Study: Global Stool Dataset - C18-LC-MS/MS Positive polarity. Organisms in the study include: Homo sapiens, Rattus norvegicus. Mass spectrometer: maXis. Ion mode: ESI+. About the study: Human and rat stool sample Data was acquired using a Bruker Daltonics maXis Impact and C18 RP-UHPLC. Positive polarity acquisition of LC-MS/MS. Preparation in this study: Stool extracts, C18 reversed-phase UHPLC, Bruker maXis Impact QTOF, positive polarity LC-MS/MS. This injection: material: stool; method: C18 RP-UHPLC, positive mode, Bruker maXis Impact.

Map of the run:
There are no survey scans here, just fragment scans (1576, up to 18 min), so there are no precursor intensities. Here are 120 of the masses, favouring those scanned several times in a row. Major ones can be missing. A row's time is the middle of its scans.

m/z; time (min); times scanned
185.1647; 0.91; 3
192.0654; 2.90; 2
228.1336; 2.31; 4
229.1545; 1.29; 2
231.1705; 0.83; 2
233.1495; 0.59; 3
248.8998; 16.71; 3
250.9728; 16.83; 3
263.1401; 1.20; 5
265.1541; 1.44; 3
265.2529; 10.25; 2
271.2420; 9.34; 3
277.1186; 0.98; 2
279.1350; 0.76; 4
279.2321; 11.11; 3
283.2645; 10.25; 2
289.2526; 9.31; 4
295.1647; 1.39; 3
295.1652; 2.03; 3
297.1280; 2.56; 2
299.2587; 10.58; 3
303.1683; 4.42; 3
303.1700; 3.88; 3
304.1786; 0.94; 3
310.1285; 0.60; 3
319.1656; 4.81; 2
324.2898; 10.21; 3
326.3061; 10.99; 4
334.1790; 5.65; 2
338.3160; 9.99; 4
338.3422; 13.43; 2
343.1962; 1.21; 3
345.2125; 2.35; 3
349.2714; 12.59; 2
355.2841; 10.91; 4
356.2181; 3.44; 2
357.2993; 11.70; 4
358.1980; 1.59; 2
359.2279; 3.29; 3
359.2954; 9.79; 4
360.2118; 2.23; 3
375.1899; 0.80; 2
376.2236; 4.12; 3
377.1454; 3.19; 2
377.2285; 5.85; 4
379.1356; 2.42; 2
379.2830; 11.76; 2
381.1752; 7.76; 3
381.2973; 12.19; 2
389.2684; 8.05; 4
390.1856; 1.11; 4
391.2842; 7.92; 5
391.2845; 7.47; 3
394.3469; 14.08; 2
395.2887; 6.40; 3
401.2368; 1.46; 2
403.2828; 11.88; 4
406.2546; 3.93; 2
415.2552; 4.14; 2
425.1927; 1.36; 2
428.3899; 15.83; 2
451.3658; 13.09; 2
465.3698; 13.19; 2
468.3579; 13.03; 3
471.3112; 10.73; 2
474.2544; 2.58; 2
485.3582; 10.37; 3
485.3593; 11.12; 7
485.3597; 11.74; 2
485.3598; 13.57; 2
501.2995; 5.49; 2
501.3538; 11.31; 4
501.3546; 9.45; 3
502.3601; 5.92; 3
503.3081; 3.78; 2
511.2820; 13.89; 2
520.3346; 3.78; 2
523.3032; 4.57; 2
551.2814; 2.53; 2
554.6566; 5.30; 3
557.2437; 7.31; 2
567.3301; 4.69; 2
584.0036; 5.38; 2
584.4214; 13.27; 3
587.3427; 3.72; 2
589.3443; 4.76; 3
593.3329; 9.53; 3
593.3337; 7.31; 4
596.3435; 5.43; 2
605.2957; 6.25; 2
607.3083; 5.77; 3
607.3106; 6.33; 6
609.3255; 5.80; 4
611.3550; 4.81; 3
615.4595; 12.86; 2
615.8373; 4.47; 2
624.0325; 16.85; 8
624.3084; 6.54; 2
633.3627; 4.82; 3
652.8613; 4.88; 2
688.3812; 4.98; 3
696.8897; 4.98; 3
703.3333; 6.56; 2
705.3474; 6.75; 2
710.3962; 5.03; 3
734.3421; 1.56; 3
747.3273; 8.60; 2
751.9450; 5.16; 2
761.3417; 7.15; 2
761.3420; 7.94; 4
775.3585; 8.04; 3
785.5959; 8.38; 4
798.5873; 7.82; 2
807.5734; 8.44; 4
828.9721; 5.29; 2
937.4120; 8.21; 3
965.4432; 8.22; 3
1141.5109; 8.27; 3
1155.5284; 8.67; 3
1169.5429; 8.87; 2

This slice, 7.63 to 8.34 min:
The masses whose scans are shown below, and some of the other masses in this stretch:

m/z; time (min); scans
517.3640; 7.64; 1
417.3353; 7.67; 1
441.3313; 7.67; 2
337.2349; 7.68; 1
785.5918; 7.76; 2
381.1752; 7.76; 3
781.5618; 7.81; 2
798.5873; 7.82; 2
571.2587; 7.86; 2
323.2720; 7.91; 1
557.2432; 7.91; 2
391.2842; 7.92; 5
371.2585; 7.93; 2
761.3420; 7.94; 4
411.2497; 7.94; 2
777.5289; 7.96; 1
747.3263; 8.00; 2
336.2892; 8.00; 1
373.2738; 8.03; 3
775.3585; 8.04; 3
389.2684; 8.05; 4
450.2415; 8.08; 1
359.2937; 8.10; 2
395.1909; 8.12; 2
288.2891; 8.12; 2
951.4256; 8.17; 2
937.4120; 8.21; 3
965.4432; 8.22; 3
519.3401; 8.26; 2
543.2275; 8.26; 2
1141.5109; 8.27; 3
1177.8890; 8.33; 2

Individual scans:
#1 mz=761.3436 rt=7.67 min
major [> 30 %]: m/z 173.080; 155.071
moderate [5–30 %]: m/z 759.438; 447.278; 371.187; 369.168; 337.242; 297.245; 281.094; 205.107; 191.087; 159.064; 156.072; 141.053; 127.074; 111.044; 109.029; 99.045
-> Fragments with one fitting formula: 155.071 C8H11O3+, 111.044 C6H7O2+, 109.029 C6H5O2+.

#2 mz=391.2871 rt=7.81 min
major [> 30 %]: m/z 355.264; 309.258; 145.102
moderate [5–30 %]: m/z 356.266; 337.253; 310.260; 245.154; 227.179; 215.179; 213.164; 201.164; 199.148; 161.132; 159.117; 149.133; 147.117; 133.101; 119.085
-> [M+H]+ of C24H38O4; best candidate, uncertain: 12-Ketolithocholic acid, CC(CCC(=O)O)C1CCC2C3CCC4CC(O)CCC4(C)C3CC(=O)C12C. Estimated probability 0.56. Class: Steroids and steroid derivatives.
Chance of each structure for C24H38O4 [M+H]+:
  0.56 12-Ketolithocholic acid, CC(CCC(=O)O)C1CCC2C3CCC4CC(O)CCC4(C)C3CC(=O)C12C
  0.05 CC(CC(O)C(=O)O)C1CCC2C3CCC4CCCCC4(C)C3CC(=O)C12C
  0.04 7beta-Hydroxy-12-oxo-5beta-cholan-24-oic Acid, CC(CCC(=O)O)C1CCC2C3C(O)CC4CCCCC4(C)C3CC(=O)C12C
  0.35 not listed
Peak formulas, by exact mass:
  355.264 C24H35O2+ loss of 2 H2O
  337.253 C24H33O+ loss of 3 H2O
  309.258 C23H33+
  245.154 C16H21O2+
  227.179 C17H23+
  215.179 C16H23+
  213.164 C16H21+
  201.164 C15H21+
  199.148 C15H19+
  161.132 C12H17+
  159.117 C12H15+
  149.133 C11H17+
  147.117 C11H15+
  145.102 C11H13+
  133.101 C10H13+
  119.085 C9H11+

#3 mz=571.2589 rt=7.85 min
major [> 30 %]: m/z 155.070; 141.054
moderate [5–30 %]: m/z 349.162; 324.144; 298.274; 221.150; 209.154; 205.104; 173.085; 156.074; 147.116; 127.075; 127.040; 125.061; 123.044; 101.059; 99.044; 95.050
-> Fragments with one fitting formula: 147.116 C11H15+, 123.044 C7H7O2+, 95.050 C6H7O+.

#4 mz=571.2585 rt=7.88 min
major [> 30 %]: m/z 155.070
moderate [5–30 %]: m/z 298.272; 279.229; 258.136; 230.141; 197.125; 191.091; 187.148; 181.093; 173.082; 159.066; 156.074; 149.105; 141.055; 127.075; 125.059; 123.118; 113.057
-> Fragments with one fitting formula: 155.070 C8H11O3+, 141.055 C7H9O3+, 123.118 C9H15+.

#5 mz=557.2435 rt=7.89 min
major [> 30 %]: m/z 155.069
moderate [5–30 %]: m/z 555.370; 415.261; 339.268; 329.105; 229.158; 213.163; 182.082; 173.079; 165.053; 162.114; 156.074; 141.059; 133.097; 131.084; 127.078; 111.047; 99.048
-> Not annotated.

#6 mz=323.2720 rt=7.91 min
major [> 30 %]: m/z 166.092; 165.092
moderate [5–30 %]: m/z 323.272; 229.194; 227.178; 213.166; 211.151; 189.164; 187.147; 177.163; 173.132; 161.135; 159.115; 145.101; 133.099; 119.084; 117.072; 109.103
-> Fragments with one fitting formula: 173.132 C13H17+, 165.092 C10H13O2+, 145.101 C11H13+.

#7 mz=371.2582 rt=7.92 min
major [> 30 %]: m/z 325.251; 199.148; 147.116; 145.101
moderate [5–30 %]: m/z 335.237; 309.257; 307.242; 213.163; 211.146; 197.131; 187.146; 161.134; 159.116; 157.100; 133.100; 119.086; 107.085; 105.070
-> The ion is C24H35O3+. Estimated probability 1.00. Class: Steroids and steroid derivatives.
Peak formulas, by exact mass:
  335.237 C24H31O+ loss of 2 H2O
  325.251 C23H33O+ loss of CH2O2
  309.257 C23H33+ loss of CH2O3
  307.242 C23H31+ loss of CH2O2 + H2O
  213.163 C16H21+
  211.146 C16H19+
  199.148 C15H19+
  197.131 C15H17+
  159.116 C12H15+
  157.100 C12H13+
  147.116 C11H15+
  145.101 C11H13+
  133.100 C10H13+
  107.085 C8H11+
  105.070 C8H9+

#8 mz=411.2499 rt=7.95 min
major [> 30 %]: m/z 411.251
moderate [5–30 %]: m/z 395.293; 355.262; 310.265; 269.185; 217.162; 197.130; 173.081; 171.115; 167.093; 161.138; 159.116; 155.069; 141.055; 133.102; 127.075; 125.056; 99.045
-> Ion formula probably C24H36NaO4+.

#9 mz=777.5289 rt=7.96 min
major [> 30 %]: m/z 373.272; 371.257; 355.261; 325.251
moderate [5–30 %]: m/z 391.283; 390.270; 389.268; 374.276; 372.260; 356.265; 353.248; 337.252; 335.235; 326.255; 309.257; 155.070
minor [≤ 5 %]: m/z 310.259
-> The ion is C48H73O8+. Estimated probability 0.98. Class: Steroids and steroid derivatives.
Peak formulas, by exact mass:
  391.283 C24H39O4+
  389.268 C24H37O4+
  373.272 C24H37O3+
  371.257 C24H35O3+
  355.261 C24H35O2+
  353.248 C24H33O2+
  337.252 C24H33O+
  335.235 C24H31O+
  325.251 C23H33O+
  309.257 C23H33+
  155.070 C8H11O3+

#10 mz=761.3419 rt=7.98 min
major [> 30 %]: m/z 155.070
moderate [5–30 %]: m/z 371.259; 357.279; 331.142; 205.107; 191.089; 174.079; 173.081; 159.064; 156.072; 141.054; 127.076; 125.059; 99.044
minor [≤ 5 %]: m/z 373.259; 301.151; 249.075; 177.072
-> Fragments with one fitting formula: 127.076 C7H11O2+, 99.044 C5H7O2+.

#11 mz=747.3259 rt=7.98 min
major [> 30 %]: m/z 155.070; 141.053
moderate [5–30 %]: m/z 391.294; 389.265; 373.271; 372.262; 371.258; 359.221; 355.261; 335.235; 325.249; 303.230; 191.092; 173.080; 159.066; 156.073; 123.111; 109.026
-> Ion formula probably C39H47N4O11+. A better scan would help confirm this. Estimated probability 0.57.
Chance of each structure for C39H46N4O11 [M+H]+:
  0.21 C=CC1=C(C)C(=Cc2[nH]c(Cc3[nH]c(C=C4NC(=O)C(C)=C4C=C)c(C)c3CCC(=O)OCC3OC(O)C(O)C(O)C3O)c(CCC(=O)O)c2C)NC1=O
  0.10 C=CC1=C(C)C(=Cc2[nH]c(Cc3[nH]c(C=C4NC(=O)C(C)=C4C=C)c(C)c3CCC(=O)O)c(CCC(=O)OC3OC(CO)C(O)C(O)C3O)c2C)NC1=O
  0.69 not listed
Peak formulas, by exact mass:
  391.294 C23H39N2O3+
  389.265 C19H37N2O6+
  372.262 C22H34N3O2+
  371.258 C24H35O3+
  325.249 C18H33N2O3+
  303.230 C20H31O2+
  173.080 C8H13O4+
  155.070 C8H11O3+
  141.053 C5H7N3O2+•

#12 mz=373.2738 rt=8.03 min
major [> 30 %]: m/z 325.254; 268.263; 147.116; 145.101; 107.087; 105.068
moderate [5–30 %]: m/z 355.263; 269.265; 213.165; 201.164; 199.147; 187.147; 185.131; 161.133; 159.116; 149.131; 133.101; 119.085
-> The ion is C24H37O3+. Estimated probability 1.00. Class: Steroids and steroid derivatives.
Peak formulas, by exact mass:
  355.263 C24H35O2+ loss of H2O
  325.254 C23H33O+ loss of CH4O2
  201.164 C15H21+
  199.147 C15H19+
  187.147 C14H19+
  185.131 C14H17+
  159.116 C12H15+
  149.131 C11H17+
  147.116 C11H15+
  145.101 C11H13+
  133.101 C10H13+
  119.085 C9H11+

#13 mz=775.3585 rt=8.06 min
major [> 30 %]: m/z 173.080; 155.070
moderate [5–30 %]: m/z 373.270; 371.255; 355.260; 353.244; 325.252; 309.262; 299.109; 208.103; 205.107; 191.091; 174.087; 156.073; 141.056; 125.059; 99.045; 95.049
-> Fragments with one fitting formula: 99.045 C5H7O2+, 95.049 C6H7O+.

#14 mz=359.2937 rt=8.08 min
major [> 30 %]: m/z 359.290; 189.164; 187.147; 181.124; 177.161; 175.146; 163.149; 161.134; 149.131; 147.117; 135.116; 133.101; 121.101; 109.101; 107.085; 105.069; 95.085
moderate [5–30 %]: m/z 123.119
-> The ion is C24H39O2+. Estimated probability 1.00. Class: Steroids and steroid derivatives.
Peak formulas, by exact mass:
  359.290 C24H39O2+ precursor
  189.164 C14H21+
  187.147 C14H19+
  163.149 C12H19+
  149.131 C11H17+
  147.117 C11H15+
  135.116 C10H15+
  133.101 C10H13+
  121.101 C9H13+
  109.101 C8H13+
  107.085 C8H11+
  105.069 C8H9+
  95.085 C7H11+

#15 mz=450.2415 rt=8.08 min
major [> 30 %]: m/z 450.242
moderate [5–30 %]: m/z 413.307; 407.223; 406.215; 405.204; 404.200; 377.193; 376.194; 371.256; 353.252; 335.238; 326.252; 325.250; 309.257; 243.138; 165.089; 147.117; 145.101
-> Losses from the precursor: C2H6O to 404.200. Fragments with one fitting formula: 147.117 C11H15+, 145.101 C11H13+.

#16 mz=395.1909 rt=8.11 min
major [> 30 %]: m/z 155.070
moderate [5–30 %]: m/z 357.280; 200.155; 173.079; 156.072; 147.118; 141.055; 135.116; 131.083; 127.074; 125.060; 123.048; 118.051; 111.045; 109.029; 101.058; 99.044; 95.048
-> Ion formula probably C17H31O10+. Estimated probability 0.80.
Peak formulas, by exact mass:
  155.070 C8H11O3+
  141.055 C7H9O3+
  135.116 C10H15+
  125.060 C7H9O2+
  109.029 C6H5O2+
  99.044 C5H7O2+
  95.048 C6H7O+

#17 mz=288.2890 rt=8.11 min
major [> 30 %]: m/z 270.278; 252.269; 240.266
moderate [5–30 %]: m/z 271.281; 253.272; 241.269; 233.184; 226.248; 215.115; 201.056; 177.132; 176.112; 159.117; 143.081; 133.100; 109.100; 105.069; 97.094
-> The ion is C17H38NO2+. Much of the strong signal is not assigned to this ion.

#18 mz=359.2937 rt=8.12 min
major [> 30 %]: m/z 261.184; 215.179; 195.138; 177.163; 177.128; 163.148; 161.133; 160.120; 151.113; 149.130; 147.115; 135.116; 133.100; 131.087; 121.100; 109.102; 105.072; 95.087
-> The ion is C24H39O2+.

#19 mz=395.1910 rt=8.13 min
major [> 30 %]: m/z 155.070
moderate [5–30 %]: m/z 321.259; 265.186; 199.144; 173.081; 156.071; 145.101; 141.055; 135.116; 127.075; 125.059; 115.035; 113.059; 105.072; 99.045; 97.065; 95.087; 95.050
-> Ion formula probably C17H31O10+. Estimated probability 0.78.
Peak formulas, by exact mass:
  173.081 C8H13O4+
  155.070 C8H11O3+
  145.101 C11H13+
  141.055 C7H9O3+
  127.075 C7H11O2+
  125.059 C7H9O2+
  113.059 C6H9O2+
  97.065 C6H9O+
  95.050 C6H7O+

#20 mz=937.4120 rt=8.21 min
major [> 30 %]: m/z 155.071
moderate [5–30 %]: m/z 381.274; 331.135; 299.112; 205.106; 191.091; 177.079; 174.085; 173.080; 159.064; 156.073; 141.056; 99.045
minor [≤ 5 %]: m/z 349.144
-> Fragments with one fitting formula: 155.071 C8H11O3+, 99.045 C5H7O2+.

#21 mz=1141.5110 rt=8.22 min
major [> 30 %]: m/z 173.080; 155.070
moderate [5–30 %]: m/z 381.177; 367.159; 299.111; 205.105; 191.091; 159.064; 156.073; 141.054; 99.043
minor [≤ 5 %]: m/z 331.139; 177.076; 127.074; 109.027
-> Tentatively COCC1OC2OC3C(COC)OC(OC4C(COC)OC(OC5C(COC)OC(OC6C(COC)OC(OC7C(COC)OC(OC1C(O)C2OC)C(OC)C7O)C(OC)C6O)C(OC)C5O)C(OC)C4O)C(OC)C3O or a related isomer (C48H84O30, [M+H]+). Estimated probability 0.50. Class: Organooxygen compounds.
Chance of each structure for C48H84O30 [M+H]+:
  0.32 COCC1OC2OC3C(COC)OC(OC4C(COC)OC(OC5C(COC)OC(OC6C(COC)OC(OC7C(COC)OC(OC1C(O)C2OC)C(OC)C7O)C(OC)C6O)C(OC)C5O)C(OC)C4O)C(OC)C3O
  0.10 COC1C2OC(CO)C(OC3OC(CO)C(OC4OC(CO)C(OC5OC(CO)C(OC6OC(CO)C(OC7OC(CO)C(O2)C(OC)C7OC)C(OC)C6OC)C(OC)C5OC)C(OC)C4OC)C(OC)C3OC)C1OC
  0.58 not listed
Peak formulas, by exact mass:
  381.177 C16H29O10+
  367.159 C15H27O10+
  331.139 C15H23O8+
  299.111 C14H19O7+
  191.091 C8H15O5+
  177.076 C7H13O5+
  173.080 C8H13O4+
  159.064 C7H11O4+
  155.070 C8H11O3+
  141.054 C7H9O3+
  109.027 C6H5O2+
  99.043 C5H7O2+

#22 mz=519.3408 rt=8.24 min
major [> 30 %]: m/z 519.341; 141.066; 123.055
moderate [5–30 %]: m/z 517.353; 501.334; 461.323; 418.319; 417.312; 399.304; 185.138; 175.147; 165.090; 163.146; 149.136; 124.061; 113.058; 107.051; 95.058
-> Not annotated.

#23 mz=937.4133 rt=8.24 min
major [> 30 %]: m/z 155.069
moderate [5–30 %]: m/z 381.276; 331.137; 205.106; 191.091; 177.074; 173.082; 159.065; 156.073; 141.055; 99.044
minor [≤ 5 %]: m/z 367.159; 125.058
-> Fragments with one fitting formula: 141.055 C7H9O3+, 99.044 C5H7O2+.

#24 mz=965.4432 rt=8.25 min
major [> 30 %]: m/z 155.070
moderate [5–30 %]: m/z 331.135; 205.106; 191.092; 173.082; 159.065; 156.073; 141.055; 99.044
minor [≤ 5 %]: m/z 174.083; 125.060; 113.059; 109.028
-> Fragments with one fitting formula: 141.055 C7H9O3+, 99.044 C5H7O2+.

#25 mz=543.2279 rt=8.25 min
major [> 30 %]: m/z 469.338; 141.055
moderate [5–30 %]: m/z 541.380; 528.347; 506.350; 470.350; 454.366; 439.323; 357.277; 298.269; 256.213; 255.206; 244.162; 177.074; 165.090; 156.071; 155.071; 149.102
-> Fragments with one fitting formula: 155.071 C8H11O3+, 141.055 C7H9O3+.

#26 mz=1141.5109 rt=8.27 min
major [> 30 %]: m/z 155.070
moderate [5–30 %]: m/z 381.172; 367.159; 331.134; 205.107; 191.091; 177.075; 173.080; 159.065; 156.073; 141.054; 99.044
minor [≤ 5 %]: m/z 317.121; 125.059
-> Tentatively COCC1OC2OC3C(COC)OC(OC4C(COC)OC(OC5C(COC)OC(OC6C(COC)OC(OC7C(COC)OC(OC1C(O)C2OC)C(OC)C7O)C(OC)C6O)C(OC)C5O)C(OC)C4O)C(OC)C3O or a related isomer (C48H84O30, [M+H]+). Estimated probability 0.50. Class: Organooxygen compounds.
Chance of each structure for C48H84O30 [M+H]+:
  0.32 COCC1OC2OC3C(COC)OC(OC4C(COC)OC(OC5C(COC)OC(OC6C(COC)OC(OC7C(COC)OC(OC1C(O)C2OC)C(OC)C7O)C(OC)C6O)C(OC)C5O)C(OC)C4O)C(OC)C3O
  0.10 COC1C2OC(CO)C(OC3OC(CO)C(OC4OC(CO)C(OC5OC(CO)C(OC6OC(CO)C(OC7OC(CO)C(O2)C(OC)C7OC)C(OC)C6OC)C(OC)C5OC)C(OC)C4OC)C(OC)C3OC)C1OC
  0.58 not listed
Peak formulas, by exact mass:
  381.172 C16H29O10+
  367.159 C15H27O10+
  317.121 C14H21O8+
  205.107 C9H17O5+
  191.091 C8H15O5+
  177.075 C7H13O5+
  173.080 C8H13O4+
  159.065 C7H11O4+
  155.070 C8H11O3+
  141.054 C7H9O3+
  125.059 C7H9O2+
  99.044 C5H7O2+

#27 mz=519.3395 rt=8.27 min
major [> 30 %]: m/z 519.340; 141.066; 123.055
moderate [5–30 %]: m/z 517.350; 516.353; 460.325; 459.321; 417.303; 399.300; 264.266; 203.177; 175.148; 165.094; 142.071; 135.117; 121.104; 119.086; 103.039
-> Fragments with one fitting formula: 141.066 C6H9N2O2+, 135.117 C10H15+, 123.055 C6H7N2O+, 119.086 C9H11+, 103.039 C4H7O3+.

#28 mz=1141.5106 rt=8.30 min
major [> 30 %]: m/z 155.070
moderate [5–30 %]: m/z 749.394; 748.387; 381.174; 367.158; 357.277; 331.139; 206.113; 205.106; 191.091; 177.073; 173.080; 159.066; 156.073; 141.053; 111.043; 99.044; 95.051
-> C48H85O30+; most likely C48H84O30 as [M+H]+. No structure assigned. Estimated probability 0.84. Class: Organooxygen compounds.
Chance of each structure for C48H84O30 [M+H]+:
  0.31 COCC1OC2OC3C(COC)OC(OC4C(COC)OC(OC5C(COC)OC(OC6C(COC)OC(OC7C(COC)OC(OC1C(O)C2OC)C(OC)C7O)C(OC)C6O)C(OC)C5O)C(OC)C4O)C(OC)C3O
  0.10 COC1C2OC(CO)C(OC3OC(CO)C(OC4OC(CO)C(OC5OC(CO)C(OC6OC(CO)C(OC7OC(CO)C(O2)C(OC)C7OC)C(OC)C6OC)C(OC)C5OC)C(OC)C4OC)C(OC)C3OC)C1OC
  0.59 not listed
Peak formulas, by exact mass:
  749.394 C36H61O16+
  748.387 C36H60O16+•
  381.174 C16H29O10+
  367.158 C15H27O10+
  357.277 C24H37O2+
  331.139 C15H23O8+
  205.106 C9H17O5+
  191.091 C8H15O5+
  173.080 C8H13O4+
  159.066 C7H11O4+
  155.070 C8H11O3+
  111.043 C6H7O2+
  99.044 C5H7O2+

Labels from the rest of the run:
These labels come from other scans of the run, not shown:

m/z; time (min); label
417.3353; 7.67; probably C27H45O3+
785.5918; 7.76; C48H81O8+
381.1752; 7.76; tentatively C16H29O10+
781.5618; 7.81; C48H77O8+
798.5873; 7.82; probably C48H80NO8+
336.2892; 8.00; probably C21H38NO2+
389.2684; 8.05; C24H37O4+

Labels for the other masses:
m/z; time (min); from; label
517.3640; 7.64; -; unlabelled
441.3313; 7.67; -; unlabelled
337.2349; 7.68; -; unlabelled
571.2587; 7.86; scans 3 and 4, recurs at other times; unlabelled (perhaps background, or a peak's tail)
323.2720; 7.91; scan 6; unlabelled
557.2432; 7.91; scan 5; unlabelled
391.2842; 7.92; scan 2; tentatively 12-Ketolithocholic acid, C24H38O4 [M+H]+
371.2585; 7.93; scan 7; C24H35O3+
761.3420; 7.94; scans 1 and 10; unlabelled
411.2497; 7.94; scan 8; tentatively C24H36NaO4+
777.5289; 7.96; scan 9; C48H73O8+
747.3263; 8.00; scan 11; tentatively C39H47N4O11+
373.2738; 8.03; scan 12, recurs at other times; C24H37O3+ (perhaps background, or a peak's tail)
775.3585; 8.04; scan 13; unlabelled
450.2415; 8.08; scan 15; unlabelled
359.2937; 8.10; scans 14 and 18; C24H39O2+
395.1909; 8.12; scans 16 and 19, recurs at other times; tentatively C17H31O10+ (perhaps background, or a peak's tail)
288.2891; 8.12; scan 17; probably C17H38NO2+ (the spectrum may be mixed)
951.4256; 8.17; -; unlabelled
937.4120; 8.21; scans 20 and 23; unlabelled
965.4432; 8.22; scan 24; unlabelled
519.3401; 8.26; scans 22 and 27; unlabelled
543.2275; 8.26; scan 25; unlabelled
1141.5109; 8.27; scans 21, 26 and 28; tentatively COCC1OC2OC3C(COC)OC(OC4C(COC)OC(OC5C(COC)OC(OC6C(COC)OC(OC7C(COC)OC(OC1C(O)C2OC)C(OC)C7O)C(OC)C6O)C(OC)C5O)C(OC)C4O)C(OC)C3O or an isomer, C48H84O30 [M+H]+
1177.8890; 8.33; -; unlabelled